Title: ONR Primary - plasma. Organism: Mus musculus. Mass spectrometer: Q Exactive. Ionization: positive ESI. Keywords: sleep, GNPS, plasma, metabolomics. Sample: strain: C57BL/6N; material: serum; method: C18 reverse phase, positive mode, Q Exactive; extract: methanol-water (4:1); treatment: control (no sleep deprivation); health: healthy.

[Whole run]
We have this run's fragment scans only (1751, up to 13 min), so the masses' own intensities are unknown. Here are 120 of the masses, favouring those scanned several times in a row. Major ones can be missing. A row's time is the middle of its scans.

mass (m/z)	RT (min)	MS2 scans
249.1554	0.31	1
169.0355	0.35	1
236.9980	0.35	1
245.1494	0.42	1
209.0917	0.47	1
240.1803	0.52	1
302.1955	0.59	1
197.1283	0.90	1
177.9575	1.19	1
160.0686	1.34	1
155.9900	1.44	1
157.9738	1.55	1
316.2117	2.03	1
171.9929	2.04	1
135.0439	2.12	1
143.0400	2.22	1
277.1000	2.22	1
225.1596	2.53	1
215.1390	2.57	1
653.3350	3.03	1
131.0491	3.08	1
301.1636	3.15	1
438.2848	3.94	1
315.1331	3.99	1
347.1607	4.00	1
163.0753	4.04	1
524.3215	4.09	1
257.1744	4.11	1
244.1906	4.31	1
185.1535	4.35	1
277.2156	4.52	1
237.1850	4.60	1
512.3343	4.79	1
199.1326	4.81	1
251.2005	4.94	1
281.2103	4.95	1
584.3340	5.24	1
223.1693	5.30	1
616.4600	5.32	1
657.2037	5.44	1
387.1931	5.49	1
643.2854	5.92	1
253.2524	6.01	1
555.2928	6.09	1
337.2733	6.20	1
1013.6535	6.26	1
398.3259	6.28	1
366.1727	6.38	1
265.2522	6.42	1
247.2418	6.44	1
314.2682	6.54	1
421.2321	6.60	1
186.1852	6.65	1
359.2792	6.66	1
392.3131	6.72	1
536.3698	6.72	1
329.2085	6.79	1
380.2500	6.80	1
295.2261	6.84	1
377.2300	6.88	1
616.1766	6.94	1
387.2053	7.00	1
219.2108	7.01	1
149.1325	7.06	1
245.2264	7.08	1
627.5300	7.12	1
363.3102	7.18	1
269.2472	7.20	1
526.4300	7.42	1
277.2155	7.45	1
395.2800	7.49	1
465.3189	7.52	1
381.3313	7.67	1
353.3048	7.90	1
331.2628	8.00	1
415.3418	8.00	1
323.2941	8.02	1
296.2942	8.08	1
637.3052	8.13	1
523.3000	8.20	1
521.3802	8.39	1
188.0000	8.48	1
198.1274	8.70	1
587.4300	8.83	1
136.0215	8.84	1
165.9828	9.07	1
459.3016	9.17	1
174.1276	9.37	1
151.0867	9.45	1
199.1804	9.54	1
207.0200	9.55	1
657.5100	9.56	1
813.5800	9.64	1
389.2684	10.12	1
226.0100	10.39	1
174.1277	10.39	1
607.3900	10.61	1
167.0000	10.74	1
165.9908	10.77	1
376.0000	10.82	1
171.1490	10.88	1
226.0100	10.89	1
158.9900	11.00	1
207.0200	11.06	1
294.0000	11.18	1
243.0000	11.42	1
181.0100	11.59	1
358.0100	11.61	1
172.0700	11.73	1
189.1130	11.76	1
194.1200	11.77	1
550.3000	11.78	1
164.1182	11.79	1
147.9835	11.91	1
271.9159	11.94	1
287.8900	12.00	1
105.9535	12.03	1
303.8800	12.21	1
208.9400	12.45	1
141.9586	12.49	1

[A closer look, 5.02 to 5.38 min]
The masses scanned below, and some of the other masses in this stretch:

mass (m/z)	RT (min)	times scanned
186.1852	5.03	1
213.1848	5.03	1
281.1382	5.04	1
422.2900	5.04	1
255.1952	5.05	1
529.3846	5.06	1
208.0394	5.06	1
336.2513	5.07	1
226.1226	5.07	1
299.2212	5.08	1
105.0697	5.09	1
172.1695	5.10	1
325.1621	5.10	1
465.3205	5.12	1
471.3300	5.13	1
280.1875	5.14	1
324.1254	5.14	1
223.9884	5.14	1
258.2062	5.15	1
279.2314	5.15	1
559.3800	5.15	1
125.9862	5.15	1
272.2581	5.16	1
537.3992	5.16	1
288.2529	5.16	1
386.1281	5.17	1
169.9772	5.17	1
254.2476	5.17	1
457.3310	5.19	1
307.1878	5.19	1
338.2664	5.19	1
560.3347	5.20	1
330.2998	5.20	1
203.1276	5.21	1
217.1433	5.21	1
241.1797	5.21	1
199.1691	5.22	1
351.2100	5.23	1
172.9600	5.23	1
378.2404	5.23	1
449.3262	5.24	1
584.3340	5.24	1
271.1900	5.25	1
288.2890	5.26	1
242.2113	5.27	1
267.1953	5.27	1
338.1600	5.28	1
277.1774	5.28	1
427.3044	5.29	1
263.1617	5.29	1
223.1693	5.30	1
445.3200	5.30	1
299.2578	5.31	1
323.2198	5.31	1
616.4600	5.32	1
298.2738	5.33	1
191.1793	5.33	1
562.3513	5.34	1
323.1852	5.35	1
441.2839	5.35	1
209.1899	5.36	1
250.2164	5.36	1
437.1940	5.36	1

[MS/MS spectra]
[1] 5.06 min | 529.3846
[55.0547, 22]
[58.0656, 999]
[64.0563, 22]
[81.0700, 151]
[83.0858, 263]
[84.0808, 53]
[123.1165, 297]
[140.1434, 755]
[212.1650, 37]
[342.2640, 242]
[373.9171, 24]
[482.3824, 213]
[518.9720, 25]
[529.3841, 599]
Ion C28H53N2O7+, likely [M+H]+ of C28H52N2O7; structure open.
Peaks: 58.0656: C3H8N+; 81.0700: C6H9+; 83.0858: C6H11+; 84.0808: C5H10N+; 123.1165: C9H15+; 140.1434: C9H18N+; 342.2640: C19H36NO4+; 529.3841: precursor

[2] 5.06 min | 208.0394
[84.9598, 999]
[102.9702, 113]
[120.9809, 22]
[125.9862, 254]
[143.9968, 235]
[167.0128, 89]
Reads as calcium adduct ion (CaC7H10N3O2+).

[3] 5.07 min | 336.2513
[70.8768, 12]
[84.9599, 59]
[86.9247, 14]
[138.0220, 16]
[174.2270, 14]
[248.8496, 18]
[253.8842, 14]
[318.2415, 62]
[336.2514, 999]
Ion formula probably C18H35NNaO3+. This scan alone may not settle the call.

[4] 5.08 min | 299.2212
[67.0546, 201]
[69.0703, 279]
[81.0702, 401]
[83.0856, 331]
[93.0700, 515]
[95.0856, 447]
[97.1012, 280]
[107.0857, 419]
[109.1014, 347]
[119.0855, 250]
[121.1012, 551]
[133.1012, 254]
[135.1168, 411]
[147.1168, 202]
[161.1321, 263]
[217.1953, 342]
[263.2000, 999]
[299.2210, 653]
Ion formula C17H31O4+; adduct and structure open.
Peaks: 67.0546: C5H7+; 69.0703: C5H9+; 81.0702: C6H9+; 83.0856: C6H11+; 93.0700: C7H9+; 95.0856: C7H11+; 97.1012: C7H13+; 107.0857: C8H11+; 109.1014: C8H13+; 119.0855: C9H11+; 121.1012: C9H13+; 133.1012: C10H13+; 135.1168: C10H15+; 147.1168: C11H15+; 161.1321: C12H17+; 217.1953: C16H25+; 263.2000: C17H27O2+ (loss of 2 H2O); 299.2210: precursor

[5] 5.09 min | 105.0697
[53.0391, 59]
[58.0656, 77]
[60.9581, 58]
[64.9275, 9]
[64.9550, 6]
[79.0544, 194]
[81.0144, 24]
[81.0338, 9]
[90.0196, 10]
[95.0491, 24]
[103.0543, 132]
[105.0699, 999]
Ion formula C8H9+; adduct and structure open.

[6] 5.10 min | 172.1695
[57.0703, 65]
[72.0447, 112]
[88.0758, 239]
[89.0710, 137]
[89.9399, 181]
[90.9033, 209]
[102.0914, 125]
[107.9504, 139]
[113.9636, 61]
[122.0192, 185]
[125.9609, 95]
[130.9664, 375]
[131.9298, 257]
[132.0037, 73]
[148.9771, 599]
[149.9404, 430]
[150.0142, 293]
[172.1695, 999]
Ion C10H22NO+, likely [M+H]+ of C10H21NO; structure open. Some main peaks are unassigned, so the spectrum may be mixed.

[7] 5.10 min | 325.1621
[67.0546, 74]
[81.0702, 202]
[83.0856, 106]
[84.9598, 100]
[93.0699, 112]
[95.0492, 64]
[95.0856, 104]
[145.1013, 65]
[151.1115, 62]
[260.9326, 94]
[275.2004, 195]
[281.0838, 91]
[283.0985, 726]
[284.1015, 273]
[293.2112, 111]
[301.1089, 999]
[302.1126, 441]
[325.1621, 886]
Ion formula probably C15H26NaO6+. This spectrum alone may not be enough to confirm it. Some main peaks are unassigned, so the spectrum may be mixed.

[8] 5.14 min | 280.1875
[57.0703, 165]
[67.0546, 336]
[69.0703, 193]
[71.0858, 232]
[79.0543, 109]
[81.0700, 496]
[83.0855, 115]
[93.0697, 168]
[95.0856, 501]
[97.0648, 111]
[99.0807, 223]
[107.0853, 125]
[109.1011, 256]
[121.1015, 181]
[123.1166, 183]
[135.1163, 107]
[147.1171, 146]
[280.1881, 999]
Ion C14H27NNaO3+, likely [M+Na]+ of C14H27NO3; structure open. Another ion of the same compound would help confirm this.
Peaks: 57.0703: C4H9+; 67.0546: C5H7+; 69.0703: C5H9+; 71.0858: C5H11+; 79.0543: C6H7+; 81.0700: C6H9+; 83.0855: C6H11+; 93.0697: C7H9+; 95.0856: C7H11+; 97.0648: C6H9O+; 99.0807: C6H11O+; 107.0853: C8H11+; 109.1011: C8H13+; 121.1015: C9H13+; 123.1166: C9H15+; 135.1163: C10H15+; 147.1171: C11H15+; 280.1881: precursor

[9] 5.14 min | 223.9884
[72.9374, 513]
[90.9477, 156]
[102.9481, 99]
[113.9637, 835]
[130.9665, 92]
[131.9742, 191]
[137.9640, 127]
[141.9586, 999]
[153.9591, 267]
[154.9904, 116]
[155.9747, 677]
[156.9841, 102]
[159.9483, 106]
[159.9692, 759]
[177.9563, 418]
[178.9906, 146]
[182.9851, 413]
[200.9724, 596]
Reads as inorganic or metal-containing ion.

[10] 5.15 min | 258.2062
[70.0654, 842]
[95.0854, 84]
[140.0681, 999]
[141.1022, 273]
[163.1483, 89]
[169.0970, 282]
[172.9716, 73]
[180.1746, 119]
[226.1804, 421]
Comes out with scan 8, and the two masses fit one molecule, C14H27NO3, as [M+Na]+ there and [M+H]+ here. The ion is then C14H28NO3+.

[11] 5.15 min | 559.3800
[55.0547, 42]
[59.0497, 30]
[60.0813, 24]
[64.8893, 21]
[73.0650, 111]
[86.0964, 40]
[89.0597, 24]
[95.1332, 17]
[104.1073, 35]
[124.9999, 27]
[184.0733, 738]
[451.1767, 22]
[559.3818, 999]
Low-mass fragments fit 86.0964 C5H12N+, 73.0650 C4H9O+, 55.0547 C4H7+.

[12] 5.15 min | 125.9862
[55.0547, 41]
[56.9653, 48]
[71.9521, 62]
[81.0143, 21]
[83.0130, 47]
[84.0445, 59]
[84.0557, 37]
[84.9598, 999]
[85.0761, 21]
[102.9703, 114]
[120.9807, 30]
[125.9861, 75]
Reads as calcium adduct ion (CaC3H4NO2+).

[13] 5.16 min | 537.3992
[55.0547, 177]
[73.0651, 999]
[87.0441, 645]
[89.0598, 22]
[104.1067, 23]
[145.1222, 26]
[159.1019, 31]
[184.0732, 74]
Candidate ion formulas, none certain: C28H57O9+ 0.88. If right, neutral C28H56O9, [M+H]+. Assuming C28H57O9+: assigned ions: 87.0441 C4H7O2+, 73.0651 C4H9O+, 55.0547 C4H7+.

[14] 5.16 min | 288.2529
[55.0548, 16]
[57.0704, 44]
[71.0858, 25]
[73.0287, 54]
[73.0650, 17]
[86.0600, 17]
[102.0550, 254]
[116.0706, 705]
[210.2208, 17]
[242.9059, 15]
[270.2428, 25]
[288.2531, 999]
Tentatively 2-(dodecylamino)-3-hydroxybutanoic acid, CCCCCCCCCCCCNC(C(=O)O)C(C)O or a related isomer (C16H33NO3, [M+H]+).
Peaks: 57.0704: C4H9+; 73.0287: C3H5O2+; 102.0550: C4H8NO2+; 116.0706: C5H10NO2+; 288.2531: precursor

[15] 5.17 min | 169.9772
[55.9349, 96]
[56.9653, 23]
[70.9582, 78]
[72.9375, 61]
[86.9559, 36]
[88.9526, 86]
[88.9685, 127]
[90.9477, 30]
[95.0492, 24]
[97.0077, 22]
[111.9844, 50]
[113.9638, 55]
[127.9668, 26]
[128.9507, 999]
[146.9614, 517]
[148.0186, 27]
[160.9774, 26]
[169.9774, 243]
Reads as inorganic or metal-containing ion.

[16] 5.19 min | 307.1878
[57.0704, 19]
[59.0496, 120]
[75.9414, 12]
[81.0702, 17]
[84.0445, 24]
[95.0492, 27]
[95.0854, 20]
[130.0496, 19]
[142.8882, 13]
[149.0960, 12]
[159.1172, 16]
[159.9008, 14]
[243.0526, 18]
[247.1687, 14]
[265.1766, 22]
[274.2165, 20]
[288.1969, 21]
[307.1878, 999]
Ion formula probably C16H28NaO4+. This scan alone may not settle the call.
Possible structures for C16H28O4 [M+Na]+ (probability): 4-dodec-1-enoxy-4-oxobutanoic acid, CCCCCCCCCCC=COC(=O)CCC(=O)O: 0.10; 1,4-dioxacyclooctadecane-5,18-dione, O=C1CCCCCCCCCCCCC(=O)OCCO1: 0.03; not listed: 0.87
Peaks: 57.0704: C4H9+; 59.0496: C3H7O+; 81.0702: C6H9+; 95.0492: C6H7O+; 95.0854: C7H11+; 149.0960: C10H13O+; 159.1172: C12H15+; 247.1687: C16H23O2+; 265.1766: C14H26NaO3+ (loss of C2H2O); 307.1878: precursor

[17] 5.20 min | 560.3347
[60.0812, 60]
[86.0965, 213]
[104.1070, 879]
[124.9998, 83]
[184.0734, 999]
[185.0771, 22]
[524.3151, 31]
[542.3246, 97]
Ion C28H51NO8P+, likely [M+H]+ of C28H50NO8P; structure open. Likely class: Glycerophospholipids.
Peaks: 60.0812: C3H10N+; 86.0965: C5H12N+; 104.1070: C5H14NO+; 124.9998: C2H6O4P+; 184.0734: C5H15NO4P+; 542.3246: C28H49NO7P+ (loss of H2O)

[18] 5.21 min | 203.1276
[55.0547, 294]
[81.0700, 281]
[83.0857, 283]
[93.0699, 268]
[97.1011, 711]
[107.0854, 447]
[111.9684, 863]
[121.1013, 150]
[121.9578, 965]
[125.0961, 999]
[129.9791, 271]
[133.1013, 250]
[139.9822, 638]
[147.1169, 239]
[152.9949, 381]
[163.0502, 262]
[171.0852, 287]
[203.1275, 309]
Ion C10H19O4+, likely [M+H]+ of C10H18O4; structure open.

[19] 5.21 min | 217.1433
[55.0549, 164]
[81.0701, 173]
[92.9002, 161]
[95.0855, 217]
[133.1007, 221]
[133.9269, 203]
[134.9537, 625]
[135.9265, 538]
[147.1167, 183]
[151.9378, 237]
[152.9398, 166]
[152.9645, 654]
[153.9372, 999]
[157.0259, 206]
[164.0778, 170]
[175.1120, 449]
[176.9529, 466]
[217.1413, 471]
Ion formula probably C11H21O4+. This scan alone may not settle the call. Some main peaks are unassigned, so the spectrum may be mixed.

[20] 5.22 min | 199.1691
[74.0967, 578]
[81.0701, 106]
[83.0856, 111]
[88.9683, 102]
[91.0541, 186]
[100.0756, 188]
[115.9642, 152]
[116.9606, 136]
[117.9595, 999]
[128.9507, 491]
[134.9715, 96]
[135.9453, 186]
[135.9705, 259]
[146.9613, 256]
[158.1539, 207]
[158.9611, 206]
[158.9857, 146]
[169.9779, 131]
Ion C12H23O2+, likely [M+H]+ of C12H22O2; structure open. Some main peaks are unassigned, so the spectrum may be mixed.

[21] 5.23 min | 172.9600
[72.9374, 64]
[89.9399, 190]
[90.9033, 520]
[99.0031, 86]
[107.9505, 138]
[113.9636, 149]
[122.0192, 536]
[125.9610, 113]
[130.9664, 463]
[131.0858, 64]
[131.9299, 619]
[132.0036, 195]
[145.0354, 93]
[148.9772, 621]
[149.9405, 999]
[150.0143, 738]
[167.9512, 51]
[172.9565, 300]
Reads as inorganic or metal-containing ion.

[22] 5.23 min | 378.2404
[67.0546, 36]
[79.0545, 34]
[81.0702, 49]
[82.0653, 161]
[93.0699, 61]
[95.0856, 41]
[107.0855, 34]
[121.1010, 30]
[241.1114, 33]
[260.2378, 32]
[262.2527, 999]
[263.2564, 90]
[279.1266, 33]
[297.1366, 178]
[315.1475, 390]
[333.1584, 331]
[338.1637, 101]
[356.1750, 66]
Ion formula probably C18H37NO5P+.

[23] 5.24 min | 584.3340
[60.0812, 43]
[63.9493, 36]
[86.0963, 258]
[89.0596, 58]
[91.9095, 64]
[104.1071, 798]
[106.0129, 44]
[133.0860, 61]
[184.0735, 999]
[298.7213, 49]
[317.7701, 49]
Tentatively the lipid LPC 22:6;O (C30H50NO8P, [M+H]+).
Peaks: 60.0812: C3H10N+; 86.0963: C5H12N+; 104.1071: C5H14NO+; 106.0129: C2H4NO4+; 184.0735: C5H15NO4P+

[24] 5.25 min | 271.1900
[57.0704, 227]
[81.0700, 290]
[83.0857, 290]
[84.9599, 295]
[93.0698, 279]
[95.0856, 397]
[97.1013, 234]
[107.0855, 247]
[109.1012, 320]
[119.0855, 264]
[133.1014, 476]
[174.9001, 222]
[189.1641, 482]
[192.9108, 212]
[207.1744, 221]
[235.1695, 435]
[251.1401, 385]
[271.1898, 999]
Ion C15H27O4+, likely [M+H]+ of C15H26O4; structure open.
Peaks: 57.0704: C4H9+; 81.0700: C6H9+; 83.0857: C6H11+; 93.0698: C7H9+; 95.0856: C7H11+; 97.1013: C7H13+; 107.0855: C8H11+; 109.1012: C8H13+; 119.0855: C9H11+; 133.1014: C10H13+; 189.1641: C14H21+; 207.1744: C14H23O+ (loss of CH2O2 + H2O); 235.1695: C15H23O2+ (loss of 2 H2O); 271.1898: precursor

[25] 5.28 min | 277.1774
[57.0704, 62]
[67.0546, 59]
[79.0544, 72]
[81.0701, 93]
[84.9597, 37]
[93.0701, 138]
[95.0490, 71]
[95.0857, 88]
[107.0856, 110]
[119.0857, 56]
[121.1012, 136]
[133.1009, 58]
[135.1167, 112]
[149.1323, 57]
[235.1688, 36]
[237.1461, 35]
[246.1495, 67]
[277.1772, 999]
Ion formula probably C15H26NaO3+.
Peaks: 57.0704: C4H9+; 67.0546: C5H7+; 79.0544: C6H7+; 81.0701: C6H9+; 93.0701: C7H9+; 95.0490: C6H7O+; 95.0857: C7H11+; 107.0856: C8H11+; 119.0857: C9H11+; 121.1012: C9H13+; 133.1009: C10H13+; 135.1167: C10H15+; 149.1323: C11H17+; 235.1688: C15H23O2+; 237.1461: C12H22NaO3+ (loss of C3H4); 277.1772: precursor

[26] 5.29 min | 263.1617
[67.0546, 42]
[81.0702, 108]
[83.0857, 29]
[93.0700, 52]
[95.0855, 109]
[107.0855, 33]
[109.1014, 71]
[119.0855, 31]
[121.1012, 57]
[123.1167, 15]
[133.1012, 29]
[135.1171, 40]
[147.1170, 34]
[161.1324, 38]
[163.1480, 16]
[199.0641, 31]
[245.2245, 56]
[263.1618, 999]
Ion formula probably C14H24NaO3+.
Peaks: 67.0546: C5H7+; 81.0702: C6H9+; 83.0857: C6H11+; 93.0700: C7H9+; 95.0855: C7H11+; 107.0855: C8H11+; 109.1014: C8H13+; 119.0855: C9H11+; 121.1012: C9H13+; 123.1167: C9H15+; 133.1012: C10H13+; 135.1171: C10H15+; 147.1170: C11H15+; 161.1324: C12H17+; 163.1480: C12H19+; 263.1618: precursor

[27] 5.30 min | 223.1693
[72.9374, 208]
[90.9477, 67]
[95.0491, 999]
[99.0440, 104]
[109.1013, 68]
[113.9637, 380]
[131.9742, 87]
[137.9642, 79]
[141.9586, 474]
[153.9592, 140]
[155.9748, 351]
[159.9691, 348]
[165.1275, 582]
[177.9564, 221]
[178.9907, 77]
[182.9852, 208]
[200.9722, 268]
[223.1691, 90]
Ion C14H23O2+, likely [M+H]+ of C14H22O2; structure open. Some main peaks are unassigned, so the spectrum may be mixed.

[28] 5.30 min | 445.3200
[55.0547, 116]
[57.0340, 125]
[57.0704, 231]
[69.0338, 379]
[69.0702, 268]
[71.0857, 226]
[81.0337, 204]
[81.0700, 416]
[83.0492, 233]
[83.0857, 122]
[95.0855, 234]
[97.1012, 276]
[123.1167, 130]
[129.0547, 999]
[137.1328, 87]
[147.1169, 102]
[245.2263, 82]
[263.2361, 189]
Low-mass fragments fit 147.1169 C11H15+, 137.1328 C10H17+, 129.0547 C6H9O3+, 123.1167 C9H15+, 97.1012 C7H13+, 95.0855 C7H11+, 83.0857 C6H11+, 83.0492 C5H7O+, 81.0700 C6H9+, 81.0337 C5H5O+, 71.0857 C5H11+, 69.0702 C5H9+, 69.0338 C4H5O+, 57.0704 C4H9+, 57.0340 C3H5O+, 55.0547 C4H7+. Candidate ion formulas, none certain: C22H45N4O3S+ 0.09.

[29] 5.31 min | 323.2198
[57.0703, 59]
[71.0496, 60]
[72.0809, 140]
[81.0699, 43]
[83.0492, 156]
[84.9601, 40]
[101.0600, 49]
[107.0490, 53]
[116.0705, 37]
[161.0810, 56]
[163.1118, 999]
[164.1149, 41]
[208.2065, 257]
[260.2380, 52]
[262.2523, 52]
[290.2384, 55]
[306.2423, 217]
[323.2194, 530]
Low-mass fragments fit 161.0810 C7H13O4+, 107.0490 C7H7O+, 83.0492 C5H7O+, 72.0809 C4H10N+, 71.0496 C4H7O+, 57.0703 C4H9+.

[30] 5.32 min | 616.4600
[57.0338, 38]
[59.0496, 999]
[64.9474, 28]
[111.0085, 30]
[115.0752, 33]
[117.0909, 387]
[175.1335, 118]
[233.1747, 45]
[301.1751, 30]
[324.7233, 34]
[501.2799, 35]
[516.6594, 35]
Likely PPG (10), CC(O)COC(C)COC(C)COC(C)COC(C)COC(C)COC(C)COC(C)COC(C)COC(C)CO (C30H62O11, [M+NH4]+). Likely class: Organooxygen compounds.
Possible structures for C30H62O11 [M+NH4]+ (probability): PPG (10), CC(O)COC(C)COC(C)COC(C)COC(C)COC(C)COC(C)COC(C)COC(C)COC(C)CO: 0.81; CC(O)COC(C)COC(C)COC(C)COC(C)COCC(C)OCC(C)OCC(C)OCC(C)OCC(C)O: 0.06; not listed: 0.13
Peaks: 59.0496: C3H7O+; 117.0909: C6H13O2+; 175.1335: C9H19O3+; 233.1747: C12H25O4+

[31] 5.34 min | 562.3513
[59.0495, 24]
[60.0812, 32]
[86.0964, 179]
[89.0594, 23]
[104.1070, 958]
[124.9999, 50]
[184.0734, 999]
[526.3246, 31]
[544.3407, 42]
Probably PC 20:2, C28H52NO8P, as [M+H]+.
Peaks: 86.0964: C5H12N+; 104.1070: C5H14NO+; 124.9999: C2H6O4P+; 184.0734: C5H15NO4P+; 544.3407: C28H51NO7P+ (loss of H2O)

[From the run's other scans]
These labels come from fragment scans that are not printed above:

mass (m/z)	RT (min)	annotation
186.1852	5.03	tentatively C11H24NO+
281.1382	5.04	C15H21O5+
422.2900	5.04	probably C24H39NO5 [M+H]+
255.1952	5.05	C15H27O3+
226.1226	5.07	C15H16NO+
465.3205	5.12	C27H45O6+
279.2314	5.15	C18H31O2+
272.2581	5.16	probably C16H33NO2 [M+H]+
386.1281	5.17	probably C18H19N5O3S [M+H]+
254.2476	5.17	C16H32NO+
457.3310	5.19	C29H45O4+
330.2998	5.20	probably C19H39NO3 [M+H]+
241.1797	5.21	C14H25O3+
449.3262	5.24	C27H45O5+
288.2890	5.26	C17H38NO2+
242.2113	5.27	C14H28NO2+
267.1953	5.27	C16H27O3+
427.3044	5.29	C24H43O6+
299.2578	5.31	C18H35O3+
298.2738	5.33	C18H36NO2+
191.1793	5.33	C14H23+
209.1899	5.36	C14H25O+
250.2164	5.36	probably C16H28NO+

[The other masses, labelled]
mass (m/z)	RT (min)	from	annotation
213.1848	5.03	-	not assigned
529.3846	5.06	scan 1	probably C28H52N2O7 [M+H]+
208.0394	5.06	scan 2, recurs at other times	probably a calcium adduct ion (perhaps background, or a peak's tail)
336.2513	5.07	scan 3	tentatively C18H35NNaO3+
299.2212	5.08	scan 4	C17H31O4+
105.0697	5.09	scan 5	probably C8H9+
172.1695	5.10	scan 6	probably C10H21NO [M+H]+ (the spectrum may be mixed)
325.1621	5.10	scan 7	tentatively C15H26NaO6+ (the spectrum may be mixed)
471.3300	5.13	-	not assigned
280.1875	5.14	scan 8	probably C14H27NO3 [M+Na]+
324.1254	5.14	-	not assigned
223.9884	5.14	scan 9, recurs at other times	probably an inorganic or metal-containing ion (perhaps background, or a peak's tail)
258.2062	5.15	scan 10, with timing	probably [M+H]+ of the molecule that gives 280.1875 (C14H27NO3)
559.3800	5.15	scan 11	not assigned
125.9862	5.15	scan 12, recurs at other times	probably a calcium adduct ion (perhaps background, or a peak's tail)
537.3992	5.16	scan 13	not assigned
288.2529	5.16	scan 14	tentatively 2-(dodecylamino)-3-hydroxybutanoic acid or an isomer, C16H33NO3 [M+H]+
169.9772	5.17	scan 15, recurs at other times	probably an inorganic or metal-containing ion (perhaps background, or a peak's tail)
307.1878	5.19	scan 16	tentatively C16H28NaO4+
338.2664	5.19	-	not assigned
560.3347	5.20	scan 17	probably C28H50NO8P [M+H]+
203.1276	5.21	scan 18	probably C10H18O4 [M+H]+
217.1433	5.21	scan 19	tentatively C11H21O4+ (the spectrum may be mixed)
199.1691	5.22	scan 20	probably C12H22O2 [M+H]+ (the spectrum may be mixed)
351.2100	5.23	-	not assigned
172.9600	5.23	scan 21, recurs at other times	probably an inorganic or metal-containing ion (perhaps background, or a peak's tail)
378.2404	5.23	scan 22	tentatively C18H37NO5P+
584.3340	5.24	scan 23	tentatively LPC 22:6;O, C30H50NO8P [M+H]+
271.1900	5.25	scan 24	probably C15H26O4 [M+H]+
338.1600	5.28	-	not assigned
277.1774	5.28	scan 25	tentatively C15H26NaO3+
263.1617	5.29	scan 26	tentatively C14H24NaO3+
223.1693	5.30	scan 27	probably C14H22O2 [M+H]+ (the spectrum may be mixed)
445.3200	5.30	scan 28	not assigned
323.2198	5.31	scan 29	not assigned
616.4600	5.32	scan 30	likely PPG (10), C30H62O11 [M+NH4]+, usually a lab contaminant
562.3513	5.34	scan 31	likely PC 20:2, C28H52NO8P [M+H]+
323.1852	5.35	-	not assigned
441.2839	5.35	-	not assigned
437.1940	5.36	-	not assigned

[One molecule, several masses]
- At 5.14 min, 2 masses probably come from one molecule, C14H27NO3: 280.1875 [M+Na]+ and 258.2062 [M+H]+.